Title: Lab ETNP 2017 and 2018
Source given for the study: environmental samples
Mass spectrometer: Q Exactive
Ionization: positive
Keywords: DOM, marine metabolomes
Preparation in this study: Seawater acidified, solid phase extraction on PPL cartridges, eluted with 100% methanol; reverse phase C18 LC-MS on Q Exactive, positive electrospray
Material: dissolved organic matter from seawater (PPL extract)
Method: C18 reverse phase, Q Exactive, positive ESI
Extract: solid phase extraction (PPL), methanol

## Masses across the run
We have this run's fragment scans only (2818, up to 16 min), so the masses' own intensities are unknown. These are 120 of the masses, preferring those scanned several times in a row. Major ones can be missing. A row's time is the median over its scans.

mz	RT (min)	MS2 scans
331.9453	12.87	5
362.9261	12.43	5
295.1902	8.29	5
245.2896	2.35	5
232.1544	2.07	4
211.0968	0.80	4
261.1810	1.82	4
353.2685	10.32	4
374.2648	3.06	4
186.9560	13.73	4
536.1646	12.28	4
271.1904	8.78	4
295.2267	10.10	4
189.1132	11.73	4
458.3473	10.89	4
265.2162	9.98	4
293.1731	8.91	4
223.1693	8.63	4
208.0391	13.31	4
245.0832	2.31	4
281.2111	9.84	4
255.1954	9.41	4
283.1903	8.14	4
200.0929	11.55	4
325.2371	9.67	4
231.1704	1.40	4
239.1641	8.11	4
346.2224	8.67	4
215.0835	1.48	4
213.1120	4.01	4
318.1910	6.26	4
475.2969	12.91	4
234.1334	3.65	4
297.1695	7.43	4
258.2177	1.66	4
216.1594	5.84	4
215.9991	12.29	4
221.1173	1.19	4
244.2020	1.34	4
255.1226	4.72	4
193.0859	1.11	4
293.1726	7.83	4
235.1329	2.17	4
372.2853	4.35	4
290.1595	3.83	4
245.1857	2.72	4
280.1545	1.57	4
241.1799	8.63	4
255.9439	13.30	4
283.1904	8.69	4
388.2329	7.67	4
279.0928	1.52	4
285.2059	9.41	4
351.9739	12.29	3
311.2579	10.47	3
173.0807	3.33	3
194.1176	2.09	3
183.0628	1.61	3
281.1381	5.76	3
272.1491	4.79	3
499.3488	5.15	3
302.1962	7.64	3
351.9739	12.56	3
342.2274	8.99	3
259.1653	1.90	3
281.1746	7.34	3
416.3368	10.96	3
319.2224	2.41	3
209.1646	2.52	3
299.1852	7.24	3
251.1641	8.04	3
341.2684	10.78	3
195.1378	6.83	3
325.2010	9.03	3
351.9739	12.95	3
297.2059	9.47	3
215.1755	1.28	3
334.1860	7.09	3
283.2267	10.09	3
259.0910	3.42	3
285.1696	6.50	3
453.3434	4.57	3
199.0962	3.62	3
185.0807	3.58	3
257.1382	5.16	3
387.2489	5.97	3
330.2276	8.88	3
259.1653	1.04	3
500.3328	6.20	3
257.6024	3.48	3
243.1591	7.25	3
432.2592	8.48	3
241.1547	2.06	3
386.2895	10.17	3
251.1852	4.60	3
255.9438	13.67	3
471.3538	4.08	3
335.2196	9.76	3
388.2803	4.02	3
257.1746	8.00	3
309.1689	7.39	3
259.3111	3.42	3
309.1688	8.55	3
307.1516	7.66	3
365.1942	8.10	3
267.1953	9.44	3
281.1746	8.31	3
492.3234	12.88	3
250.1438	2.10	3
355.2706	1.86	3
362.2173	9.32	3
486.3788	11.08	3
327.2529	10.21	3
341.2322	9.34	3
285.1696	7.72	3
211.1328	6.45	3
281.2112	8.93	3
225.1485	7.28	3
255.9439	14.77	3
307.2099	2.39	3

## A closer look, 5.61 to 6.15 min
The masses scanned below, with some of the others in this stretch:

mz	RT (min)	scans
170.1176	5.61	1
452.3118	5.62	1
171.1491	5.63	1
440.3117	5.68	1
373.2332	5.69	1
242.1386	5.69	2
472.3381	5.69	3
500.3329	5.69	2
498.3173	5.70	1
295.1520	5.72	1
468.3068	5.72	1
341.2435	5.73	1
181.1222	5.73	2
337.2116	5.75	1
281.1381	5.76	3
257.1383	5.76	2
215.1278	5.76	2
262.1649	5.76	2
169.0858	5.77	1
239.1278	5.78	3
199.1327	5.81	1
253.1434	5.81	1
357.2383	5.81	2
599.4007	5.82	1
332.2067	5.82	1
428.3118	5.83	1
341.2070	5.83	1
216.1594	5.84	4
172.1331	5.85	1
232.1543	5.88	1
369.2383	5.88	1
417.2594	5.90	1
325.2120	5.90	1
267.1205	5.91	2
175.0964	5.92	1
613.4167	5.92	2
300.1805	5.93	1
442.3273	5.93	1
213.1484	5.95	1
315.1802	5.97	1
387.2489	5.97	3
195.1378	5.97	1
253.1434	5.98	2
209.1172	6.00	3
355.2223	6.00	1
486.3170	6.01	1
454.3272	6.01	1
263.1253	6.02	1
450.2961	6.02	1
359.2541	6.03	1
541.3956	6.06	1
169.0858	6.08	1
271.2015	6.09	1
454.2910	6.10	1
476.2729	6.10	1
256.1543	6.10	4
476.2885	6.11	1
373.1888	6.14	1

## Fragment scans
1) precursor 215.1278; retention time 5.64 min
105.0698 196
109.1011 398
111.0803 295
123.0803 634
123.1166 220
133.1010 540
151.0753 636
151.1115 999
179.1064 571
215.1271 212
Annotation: Likely formula C11H18O4 ([M+H]+, ion C11H19O4+).
Peaks: 215.1271 C11H19O4+ (precursor); 179.1064 C11H15O2+; 151.1115 C10H15O+; 151.0753 C9H11O2+; 133.1010 C10H13+; 123.1166 C9H15+; 111.0803 C7H11O+; 109.1011 C8H13+; 105.0698 C8H9+

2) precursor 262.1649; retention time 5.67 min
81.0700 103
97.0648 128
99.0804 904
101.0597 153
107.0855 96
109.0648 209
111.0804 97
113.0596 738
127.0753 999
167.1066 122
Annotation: Likely formula C12H20O5 ([M+NH4]+, ion C12H24NO5+).
Peaks: 167.1066 C10H15O2+; 127.0753 C7H11O2+; 113.0596 C6H9O2+; 111.0804 C7H11O+; 109.0648 C7H9O+; 107.0855 C8H11+; 101.0597 C5H9O2+; 99.0804 C6H11O+; 97.0648 C6H9O+; 81.0700 C6H9+

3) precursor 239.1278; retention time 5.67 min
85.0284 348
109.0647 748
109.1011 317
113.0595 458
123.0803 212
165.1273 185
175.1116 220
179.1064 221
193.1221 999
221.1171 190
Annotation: The ion is C13H19O4+.
Peaks: 221.1171 C13H17O3+; 193.1221 C12H17O2+; 179.1064 C11H15O2+; 175.1116 C12H15O+; 165.1273 C11H17O+; 113.0595 C6H9O2+; 109.1011 C8H13+; 109.0647 C7H9O+; 85.0284 C4H5O2+

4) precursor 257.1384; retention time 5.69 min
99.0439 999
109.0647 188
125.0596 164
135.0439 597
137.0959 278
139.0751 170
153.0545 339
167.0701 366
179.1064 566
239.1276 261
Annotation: Likely formula C13H20O5 ([M+H]+, ion C13H21O5+).
Peaks: 239.1276 C13H19O4+; 179.1064 C11H15O2+; 167.0701 C9H11O3+; 153.0545 C8H9O3+; 139.0751 C8H11O2+; 135.0439 C8H7O2+; 125.0596 C7H9O2+; 109.0647 C7H9O+; 99.0439 C5H7O2+

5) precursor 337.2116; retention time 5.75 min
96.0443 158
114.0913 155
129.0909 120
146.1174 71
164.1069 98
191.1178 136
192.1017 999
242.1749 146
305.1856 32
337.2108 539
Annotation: Likely formula C18H28N2O4 ([M+H]+, ion C18H29N2O4+).
Peaks: 337.2108 C18H29N2O4+ (precursor); 242.1749 C13H24NO3+; 192.1017 C11H14NO2+; 191.1178 C11H15N2O+; 164.1069 C10H14NO+; 146.1174 C7H16NO2+; 129.0909 C7H13O2+; 114.0913 C6H12NO+; 96.0443 C5H6NO+

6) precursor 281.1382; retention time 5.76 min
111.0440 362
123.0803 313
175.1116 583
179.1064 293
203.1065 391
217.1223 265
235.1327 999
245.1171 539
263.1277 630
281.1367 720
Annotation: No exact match. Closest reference: artemisinin, CC1CCC2C(C)C(=O)OC3OC4(C)CCC1C32OO4 ([M+H-H2O]+ 265.1434), shifted by +15.9949 (+O). Ion formula C15H21O5+. Treat the relationship as a lead only.
Peaks: 281.1367 C15H21O5+ (precursor); 263.1277 C15H19O4+; 245.1171 C15H17O3+; 235.1327 C14H19O3+; 217.1223 C14H17O2+; 203.1065 C13H15O2+; 179.1064 C11H15O2+; 175.1116 C12H15O+; 111.0440 C6H7O2+

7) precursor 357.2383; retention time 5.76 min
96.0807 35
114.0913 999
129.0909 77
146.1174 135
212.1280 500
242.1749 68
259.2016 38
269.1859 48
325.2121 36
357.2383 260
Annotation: Likely formula C18H32N2O5 ([M+H]+, ion C18H33N2O5+). Class: Fatty Acyls.
Peaks: 357.2383 C18H33N2O5+ (precursor); 269.1859 C14H25N2O3+; 242.1749 C13H24NO3+; 212.1280 C11H18NO3+; 146.1174 C7H16NO2+; 129.0909 C7H13O2+; 114.0913 C6H12NO+
Chance of each structure for C18H32N2O5 [M+H]+: COC(=O)CCCCCNC(=O)CCCCCNC(=O)CCC(C)=O (in silico) 0.10; not listed 0.90

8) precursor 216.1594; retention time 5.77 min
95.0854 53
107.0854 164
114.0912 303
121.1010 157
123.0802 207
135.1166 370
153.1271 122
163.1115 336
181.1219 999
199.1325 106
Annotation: The ion is C11H22NO3+.
Peaks: 199.1325 C11H19O3+; 181.1219 C11H17O2+; 163.1115 C11H15O+; 153.1271 C10H17O+; 135.1166 C10H15+; 107.0854 C8H11+; 95.0854 C7H11+

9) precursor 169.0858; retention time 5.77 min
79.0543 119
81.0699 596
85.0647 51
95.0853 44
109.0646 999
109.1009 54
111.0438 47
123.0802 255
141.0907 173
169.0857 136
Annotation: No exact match. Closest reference: Vanylglycol, COc1cc(C(O)CO)ccc1O ([M+H-H2O]+ 167.0703), shifted by +2.0157 (+H2). Ion formula C9H13O3+. Treat the relationship as a lead only.
Peaks: 169.0857 C9H13O3+ (precursor); 111.0438 C6H7O2+; 109.0646 C7H9O+; 81.0699 C6H9+; 79.0543 C6H7+

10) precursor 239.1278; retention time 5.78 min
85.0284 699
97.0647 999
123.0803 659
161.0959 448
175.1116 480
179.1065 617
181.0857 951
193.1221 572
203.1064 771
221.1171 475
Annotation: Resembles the [M+H-H2O]+ spectrum of artemisinin (CC1CCC2C(C)C(=O)OC3OC4(C)CCC1C32OO4, m/z 265.1434); the precursor differs by -C2H2. Ion formula C13H19O4+. The formula is firmer than the structure.
Peaks: 221.1171 C13H17O3+; 203.1064 C13H15O2+; 193.1221 C12H17O2+; 181.0857 C10H13O3+; 179.1065 C11H15O2+; 175.1116 C12H15O+; 161.0959 C11H13O+; 97.0647 C6H9O+

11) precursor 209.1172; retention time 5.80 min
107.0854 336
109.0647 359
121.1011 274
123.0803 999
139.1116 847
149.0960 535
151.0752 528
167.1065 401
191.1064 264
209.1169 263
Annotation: The ion is C12H17O3+.
Peaks: 209.1169 C12H17O3+ (precursor); 191.1064 C12H15O2+; 167.1065 C10H15O2+; 151.0752 C9H11O2+; 149.0960 C10H13O+; 139.1116 C9H15O+; 109.0647 C7H9O+; 107.0854 C8H11+

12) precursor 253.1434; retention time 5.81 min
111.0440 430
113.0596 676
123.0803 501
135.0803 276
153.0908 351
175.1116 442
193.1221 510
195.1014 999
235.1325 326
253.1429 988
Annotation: The ion is C14H21O4+.
Peaks: 253.1429 C14H21O4+ (precursor); 235.1325 C14H19O3+; 195.1014 C11H15O3+; 193.1221 C12H17O2+; 175.1116 C12H15O+; 153.0908 C9H13O2+; 135.0803 C9H11O+; 113.0596 C6H9O2+; 111.0440 C6H7O2+

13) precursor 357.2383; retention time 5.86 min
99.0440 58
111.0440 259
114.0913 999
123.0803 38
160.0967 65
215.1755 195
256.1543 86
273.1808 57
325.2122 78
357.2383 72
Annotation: Likely formula C18H32N2O5 ([M+H]+, ion C18H33N2O5+). Class: Fatty Acyls.
Peaks: 357.2383 C18H33N2O5+ (precursor); 325.2122 C17H29N2O4+; 273.1808 C13H25N2O4+; 256.1543 C13H22NO4+; 215.1755 C11H23N2O2+; 160.0967 C7H14NO3+; 114.0913 C6H12NO+; 111.0440 C6H7O2+; 99.0440 C5H7O2+

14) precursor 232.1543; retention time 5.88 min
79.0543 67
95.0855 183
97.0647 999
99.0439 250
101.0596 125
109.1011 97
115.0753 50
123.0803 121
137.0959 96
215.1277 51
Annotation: The ion is C11H22NO4+.
Peaks: 215.1277 C11H19O4+; 115.0753 C6H11O2+; 109.1011 C8H13+; 101.0596 C5H9O2+; 99.0439 C5H7O2+; 97.0647 C6H9O+; 95.0855 C7H11+; 79.0543 C6H7+

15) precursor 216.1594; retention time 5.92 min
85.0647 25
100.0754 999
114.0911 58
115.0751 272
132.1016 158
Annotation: Likely formula C11H21NO3 ([M+H]+, ion C11H22NO3+).
Peaks: 132.1016 C6H14NO2+; 115.0751 C6H11O2+; 114.0911 C6H12NO+; 100.0754 C5H10NO+

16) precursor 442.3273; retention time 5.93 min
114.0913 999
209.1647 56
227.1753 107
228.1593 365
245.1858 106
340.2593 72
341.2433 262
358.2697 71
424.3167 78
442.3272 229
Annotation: Likely formula C23H43N3O5 ([M+H]+, ion C23H44N3O5+).
Peaks: 442.3272 C23H44N3O5+ (precursor); 424.3167 C23H42N3O4+; 358.2697 C18H36N3O4+; 341.2433 C18H33N2O4+; 340.2593 C18H34N3O3+; 245.1858 C12H25N2O3+; 228.1593 C12H22NO3+; 227.1753 C12H23N2O2+; 209.1647 C12H21N2O+; 114.0913 C6H12NO+

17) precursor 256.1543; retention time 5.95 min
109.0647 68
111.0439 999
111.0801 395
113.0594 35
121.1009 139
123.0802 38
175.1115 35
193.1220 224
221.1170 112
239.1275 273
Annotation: The ion is C13H22NO4+.
Peaks: 239.1275 C13H19O4+; 221.1170 C13H17O3+; 193.1220 C12H17O2+; 111.0801 C7H11O+; 111.0439 C6H7O2+; 109.0647 C7H9O+

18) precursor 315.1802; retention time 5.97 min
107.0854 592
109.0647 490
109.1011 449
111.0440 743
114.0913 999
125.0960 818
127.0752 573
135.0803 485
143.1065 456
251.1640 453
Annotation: Likely formula C16H26O6 ([M+H]+, ion C16H27O6+).
Peaks: 251.1640 C15H23O3+; 143.1065 C8H15O2+; 135.0803 C9H11O+; 127.0752 C7H11O2+; 125.0960 C8H13O+; 111.0440 C6H7O2+; 109.1011 C8H13+; 109.0647 C7H9O+; 107.0854 C8H11+

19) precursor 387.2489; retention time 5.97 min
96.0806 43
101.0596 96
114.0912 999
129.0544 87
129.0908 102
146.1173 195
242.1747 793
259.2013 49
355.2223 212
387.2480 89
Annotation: Likely formula C19H34N2O6 ([M+H]+, ion C19H35N2O6+).
Peaks: 387.2480 C19H35N2O6+ (precursor); 355.2223 C18H31N2O5+; 259.2013 C13H27N2O3+; 242.1747 C13H24NO3+; 146.1173 C7H16NO2+; 129.0908 C7H13O2+; 129.0544 C6H9O3+; 114.0912 C6H12NO+; 101.0596 C5H9O2+; 96.0806 C6H10N+
Chance of each structure for C19H34N2O6 [M+H]+: COC(=O)CCCCCNC(=O)CCCCCNC(=O)CCCCC(=O)O (in silico) 0.16; not listed 0.84

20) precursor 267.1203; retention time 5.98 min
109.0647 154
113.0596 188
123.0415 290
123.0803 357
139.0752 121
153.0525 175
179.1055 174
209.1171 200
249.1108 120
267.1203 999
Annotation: Best ion formula, uncertain: C12H20NaO5+.
Peaks: 267.1203 C12H20NaO5+ (precursor); 209.1171 C12H17O3+; 153.0525 C6H10NaO3+; 139.0752 C8H11O2+; 123.0415 C5H8NaO2+; 113.0596 C6H9O2+; 109.0647 C7H9O+

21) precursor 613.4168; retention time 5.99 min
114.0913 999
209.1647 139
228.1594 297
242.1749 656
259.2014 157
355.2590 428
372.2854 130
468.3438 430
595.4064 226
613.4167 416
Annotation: Likely formula C31H56N4O8 ([M+H]+, ion C31H57N4O8+). Class: Fatty Acyls.
Peaks: 613.4167 C31H57N4O8+ (precursor); 595.4064 C31H55N4O7+; 468.3438 C25H46N3O5+; 372.2854 C19H38N3O4+; 355.2590 C19H35N2O4+; 259.2014 C13H27N2O3+; 242.1749 C13H24NO3+; 228.1594 C12H22NO3+; 209.1647 C12H21N2O+; 114.0913 C6H12NO+

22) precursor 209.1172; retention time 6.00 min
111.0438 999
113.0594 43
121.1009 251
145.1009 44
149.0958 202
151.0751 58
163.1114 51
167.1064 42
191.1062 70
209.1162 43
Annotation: The ion is C12H17O3+.
Peaks: 209.1162 C12H17O3+ (precursor); 191.1062 C12H15O2+; 167.1064 C10H15O2+; 163.1114 C11H15O+; 151.0751 C9H11O2+; 149.0958 C10H13O+; 145.1009 C11H13+; 113.0594 C6H9O2+; 111.0438 C6H7O2+

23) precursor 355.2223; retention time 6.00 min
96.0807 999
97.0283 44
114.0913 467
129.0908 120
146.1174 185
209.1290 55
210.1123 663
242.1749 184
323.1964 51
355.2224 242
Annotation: The ion is C18H31N2O5+.
Peaks: 355.2224 C18H31N2O5+ (precursor); 323.1964 C17H27N2O4+; 242.1749 C13H24NO3+; 210.1123 C11H16NO3+; 209.1290 C11H17N2O2+; 146.1174 C7H16NO2+; 129.0908 C7H13O2+; 114.0913 C6H12NO+; 97.0283 C5H5O2+; 96.0807 C6H10N+

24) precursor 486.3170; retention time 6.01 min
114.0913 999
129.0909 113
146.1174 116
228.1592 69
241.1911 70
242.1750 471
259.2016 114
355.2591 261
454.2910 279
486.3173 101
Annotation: Likely formula C24H43N3O7 ([M+H]+, ion C24H44N3O7+). Class: Fatty Acyls.
Peaks: 486.3173 C24H44N3O7+ (precursor); 454.2910 C23H40N3O6+; 355.2591 C19H35N2O4+; 259.2016 C13H27N2O3+; 242.1750 C13H24NO3+; 241.1911 C13H25N2O2+; 228.1592 C12H22NO3+; 146.1174 C7H16NO2+; 129.0909 C7H13O2+; 114.0913 C6H12NO+
Chance of each structure for C24H43N3O7 [M+H]+: COC(=O)CCCCCNC(=O)CCCCCNC(=O)CCCCCNC(=O)CCCC(=O)O (in silico) 0.16; O=C(O)CCCCCNC(=O)CCCCCNC(=O)CCCCCNC(=O)CCCCC(=O)O 0.05; not listed 0.79

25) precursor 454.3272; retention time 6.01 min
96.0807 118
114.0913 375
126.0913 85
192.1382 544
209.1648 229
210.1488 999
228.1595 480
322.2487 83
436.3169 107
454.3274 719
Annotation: Likely formula C24H43N3O5 ([M+H]+, ion C24H44N3O5+).
Peaks: 454.3274 C24H44N3O5+ (precursor); 436.3169 C24H42N3O4+; 322.2487 C18H32N3O2+; 228.1595 C12H22NO3+; 210.1488 C12H20NO2+; 209.1648 C12H21N2O+; 192.1382 C12H18NO+; 126.0913 C7H12NO+; 114.0913 C6H12NO+; 96.0807 C6H10N+
Chance of each structure for C24H43N3O5 [M+H]+: O=C1CCCCCNC(=O)CCCCCOC(=O)CCCCCNC(=O)CCCCCN1 (in silico) 0.10; not listed 0.90

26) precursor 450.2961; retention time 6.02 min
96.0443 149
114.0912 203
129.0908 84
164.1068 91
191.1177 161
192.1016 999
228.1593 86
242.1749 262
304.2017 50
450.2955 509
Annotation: Likely formula C24H39N3O5 ([M+H]+, ion C24H40N3O5+). Class: Fatty Acyls.
Peaks: 450.2955 C24H40N3O5+ (precursor); 304.2017 C17H26N3O2+; 242.1749 C13H24NO3+; 228.1593 C12H22NO3+; 192.1016 C11H14NO2+; 191.1177 C11H15N2O+; 164.1068 C10H14NO+; 129.0908 C7H13O2+; 114.0912 C6H12NO+; 96.0443 C5H6NO+

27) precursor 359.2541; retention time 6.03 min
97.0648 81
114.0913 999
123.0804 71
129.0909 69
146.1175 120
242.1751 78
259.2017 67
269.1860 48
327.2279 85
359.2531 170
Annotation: Likely formula C18H34N2O5 ([M+H]+, ion C18H35N2O5+). Class: Fatty Acyls.
Peaks: 359.2531 C18H35N2O5+ (precursor); 327.2279 C17H31N2O4+; 269.1860 C14H25N2O3+; 259.2017 C13H27N2O3+; 242.1751 C13H24NO3+; 146.1175 C7H16NO2+; 129.0909 C7H13O2+; 114.0913 C6H12NO+; 97.0648 C6H9O+

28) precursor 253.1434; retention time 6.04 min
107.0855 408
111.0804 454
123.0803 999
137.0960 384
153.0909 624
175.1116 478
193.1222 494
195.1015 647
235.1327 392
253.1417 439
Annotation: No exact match. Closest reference: artemisinin, CC1CCC2C(C)C(=O)OC3OC4(C)CCC1C32OO4 ([M+H-H2O]+ 265.1434), shifted by -12.0000 (-C). That gives C14H21O4+. The link is tentative.
Peaks: 253.1417 C14H21O4+ (precursor); 235.1327 C14H19O3+; 195.1015 C11H15O3+; 193.1222 C12H17O2+; 175.1116 C12H15O+; 153.0909 C9H13O2+; 111.0804 C7H11O+; 107.0855 C8H11+

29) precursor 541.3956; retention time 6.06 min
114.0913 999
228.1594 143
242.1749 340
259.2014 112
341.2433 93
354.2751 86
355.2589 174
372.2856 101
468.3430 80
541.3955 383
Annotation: Likely formula C28H52N4O6 ([M+H]+, ion C28H53N4O6+). Class: Fatty Acyls.
Peaks: 541.3955 C28H53N4O6+ (precursor); 468.3430 C25H46N3O5+; 372.2856 C19H38N3O4+; 355.2589 C19H35N2O4+; 354.2751 C19H36N3O3+; 341.2433 C18H33N2O4+; 259.2014 C13H27N2O3+; 242.1749 C13H24NO3+; 228.1594 C12H22NO3+; 114.0913 C6H12NO+
Chance of each structure for C28H52N4O6 [M+H]+: CCC(=O)NCCCCCC(=O)NCCCCCC(=O)NCCCCCC(=O)NCCCCCC(=O)OC (in silico) 0.10; not listed 0.90

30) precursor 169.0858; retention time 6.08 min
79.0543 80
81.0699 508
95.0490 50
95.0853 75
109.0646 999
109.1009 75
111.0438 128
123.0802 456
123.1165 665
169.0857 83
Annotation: Likely formula C9H12O3 ([M+H]+, ion C9H13O3+).
Peaks: 169.0857 C9H13O3+ (precursor); 111.0438 C6H7O2+; 109.0646 C7H9O+; 95.0853 C7H11+; 95.0490 C6H7O+; 81.0699 C6H9+; 79.0543 C6H7+

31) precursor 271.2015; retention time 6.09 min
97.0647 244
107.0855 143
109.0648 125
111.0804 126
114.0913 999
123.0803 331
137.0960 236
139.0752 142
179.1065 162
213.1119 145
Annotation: Best ion formula, uncertain: C14H27N2O3+.
Peaks: 179.1065 C11H15O2+; 139.0752 C8H11O2+; 114.0913 C6H12NO+; 111.0804 C7H11O+; 109.0648 C7H9O+; 107.0855 C8H11+; 97.0647 C6H9O+

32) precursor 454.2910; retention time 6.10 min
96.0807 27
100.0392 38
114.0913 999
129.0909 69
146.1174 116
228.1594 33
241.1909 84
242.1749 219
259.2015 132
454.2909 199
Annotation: Likely formula C23H39N3O6 ([M+H]+, ion C23H40N3O6+).
Peaks: 454.2909 C23H40N3O6+ (precursor); 259.2015 C13H27N2O3+; 242.1749 C13H24NO3+; 241.1909 C13H25N2O2+; 146.1174 C7H16NO2+; 129.0909 C7H13O2+; 114.0913 C6H12NO+
Chance of each structure for C23H39N3O6 [M+H]+: COC(=O)CCCCCNC(=O)CCCCCNC(=O)CCCCCN1C(=O)CCC1=O (in silico) 0.11; not listed 0.89

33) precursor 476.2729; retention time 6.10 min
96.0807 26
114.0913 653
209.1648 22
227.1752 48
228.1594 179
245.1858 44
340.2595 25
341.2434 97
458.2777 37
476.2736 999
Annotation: Elutes with scan 32, and together they fit one molecule, C23H39N3O6, as [M+H]+ there and [M+Na]+ here. So this ion is probably C23H39N3NaO6+.
Peaks: 476.2736 C23H39N3NaO6+ (precursor); 341.2434 C18H33N2O4+; 245.1858 C12H25N2O3+; 228.1594 C12H22NO3+; 227.1752 C12H23N2O2+; 114.0913 C6H12NO+; 96.0807 C6H10N+

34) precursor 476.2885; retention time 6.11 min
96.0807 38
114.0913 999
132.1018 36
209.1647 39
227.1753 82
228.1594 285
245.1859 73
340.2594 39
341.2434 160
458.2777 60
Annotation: Best ion formula, uncertain: C23H43ClN3O5+.
Peaks: 458.2777 C23H41ClN3O4+; 341.2434 C18H33N2O4+; 245.1859 C12H25N2O3+; 228.1594 C12H22NO3+; 227.1753 C12H23N2O2+; 114.0913 C6H12NO+
Chance of each structure for C23H42ClN3O5 [M+H]+: O=C(O)CCCCCNC(=O)CCCCCNC(=O)CCCCCNC(=O)CCCCCl (in silico) 0.15; not listed 0.85

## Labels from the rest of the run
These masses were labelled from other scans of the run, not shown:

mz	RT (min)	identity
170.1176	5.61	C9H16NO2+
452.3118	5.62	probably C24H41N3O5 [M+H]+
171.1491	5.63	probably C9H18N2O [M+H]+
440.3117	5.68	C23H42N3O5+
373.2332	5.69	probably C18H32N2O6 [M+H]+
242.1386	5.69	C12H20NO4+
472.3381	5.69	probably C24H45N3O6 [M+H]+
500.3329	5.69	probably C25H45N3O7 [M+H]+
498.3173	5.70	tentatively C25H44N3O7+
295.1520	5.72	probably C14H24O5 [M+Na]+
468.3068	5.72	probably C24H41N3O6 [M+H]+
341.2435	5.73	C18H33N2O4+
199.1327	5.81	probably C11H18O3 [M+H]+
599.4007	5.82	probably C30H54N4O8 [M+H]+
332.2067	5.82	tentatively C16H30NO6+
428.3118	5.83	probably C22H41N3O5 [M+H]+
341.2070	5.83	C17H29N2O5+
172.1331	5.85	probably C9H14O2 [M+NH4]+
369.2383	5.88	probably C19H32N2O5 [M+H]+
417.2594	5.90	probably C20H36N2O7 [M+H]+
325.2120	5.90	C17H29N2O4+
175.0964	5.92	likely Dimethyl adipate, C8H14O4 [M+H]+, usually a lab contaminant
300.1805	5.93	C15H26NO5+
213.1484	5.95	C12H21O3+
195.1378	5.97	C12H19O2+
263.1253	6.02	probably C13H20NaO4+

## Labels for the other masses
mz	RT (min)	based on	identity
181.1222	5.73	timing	probably [M+H-H2O]+ of the molecule that gives 199.1327 (C11H18O3)
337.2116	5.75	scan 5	probably C18H28N2O4 [M+H]+
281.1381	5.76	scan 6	C15H21O5+
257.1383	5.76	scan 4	probably C13H20O5 [M+H]+
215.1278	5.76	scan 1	probably C11H18O4 [M+H]+
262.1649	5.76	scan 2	probably C12H20O5 [M+NH4]+
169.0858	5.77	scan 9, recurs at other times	C9H13O3+ (perhaps background, or a peak's tail)
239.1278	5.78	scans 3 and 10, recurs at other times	C13H19O4+ (perhaps background, or a peak's tail)
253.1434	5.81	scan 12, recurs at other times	C14H21O4+ (perhaps background, or a peak's tail)
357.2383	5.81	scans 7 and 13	probably C18H32N2O5 [M+H]+
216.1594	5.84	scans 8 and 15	probably C11H21NO3 [M+H]+
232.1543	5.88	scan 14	C11H22NO4+
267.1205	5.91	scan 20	tentatively C12H20NaO5+
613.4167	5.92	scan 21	probably C31H56N4O8 [M+H]+
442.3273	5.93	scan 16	probably C23H43N3O5 [M+H]+
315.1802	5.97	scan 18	probably C16H26O6 [M+H]+
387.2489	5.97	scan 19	probably C19H34N2O6 [M+H]+
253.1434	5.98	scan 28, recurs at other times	C14H21O4+ (perhaps background, or a peak's tail)
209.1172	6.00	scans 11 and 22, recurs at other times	C12H17O3+ (perhaps background, or a peak's tail)
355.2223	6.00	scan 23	C18H31N2O5+
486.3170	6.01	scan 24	probably C24H43N3O7 [M+H]+
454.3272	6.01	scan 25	probably C24H43N3O5 [M+H]+
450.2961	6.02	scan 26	probably C24H39N3O5 [M+H]+
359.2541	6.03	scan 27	probably C18H34N2O5 [M+H]+
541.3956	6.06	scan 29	probably C28H52N4O6 [M+H]+
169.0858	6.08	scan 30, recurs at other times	probably C9H12O3 [M+H]+ (perhaps background, or a peak's tail)
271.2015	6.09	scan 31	tentatively C14H27N2O3+
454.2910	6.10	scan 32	probably C23H39N3O6 [M+H]+
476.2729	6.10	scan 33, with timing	probably [M+Na]+ of the molecule that gives 454.2910 (C23H39N3O6)
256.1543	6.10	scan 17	C13H22NO4+
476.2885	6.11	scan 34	tentatively C23H43ClN3O5+
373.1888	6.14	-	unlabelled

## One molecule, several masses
- At 5.81 min, 2 masses probably come from one molecule, C11H18O3: 199.1327 [M+H]+ and 181.1222 [M+H-H2O]+.
- At 6.10 min, 2 masses probably come from one molecule, C23H39N3O6: 454.2910 [M+H]+ and 476.2729 [M+Na]+.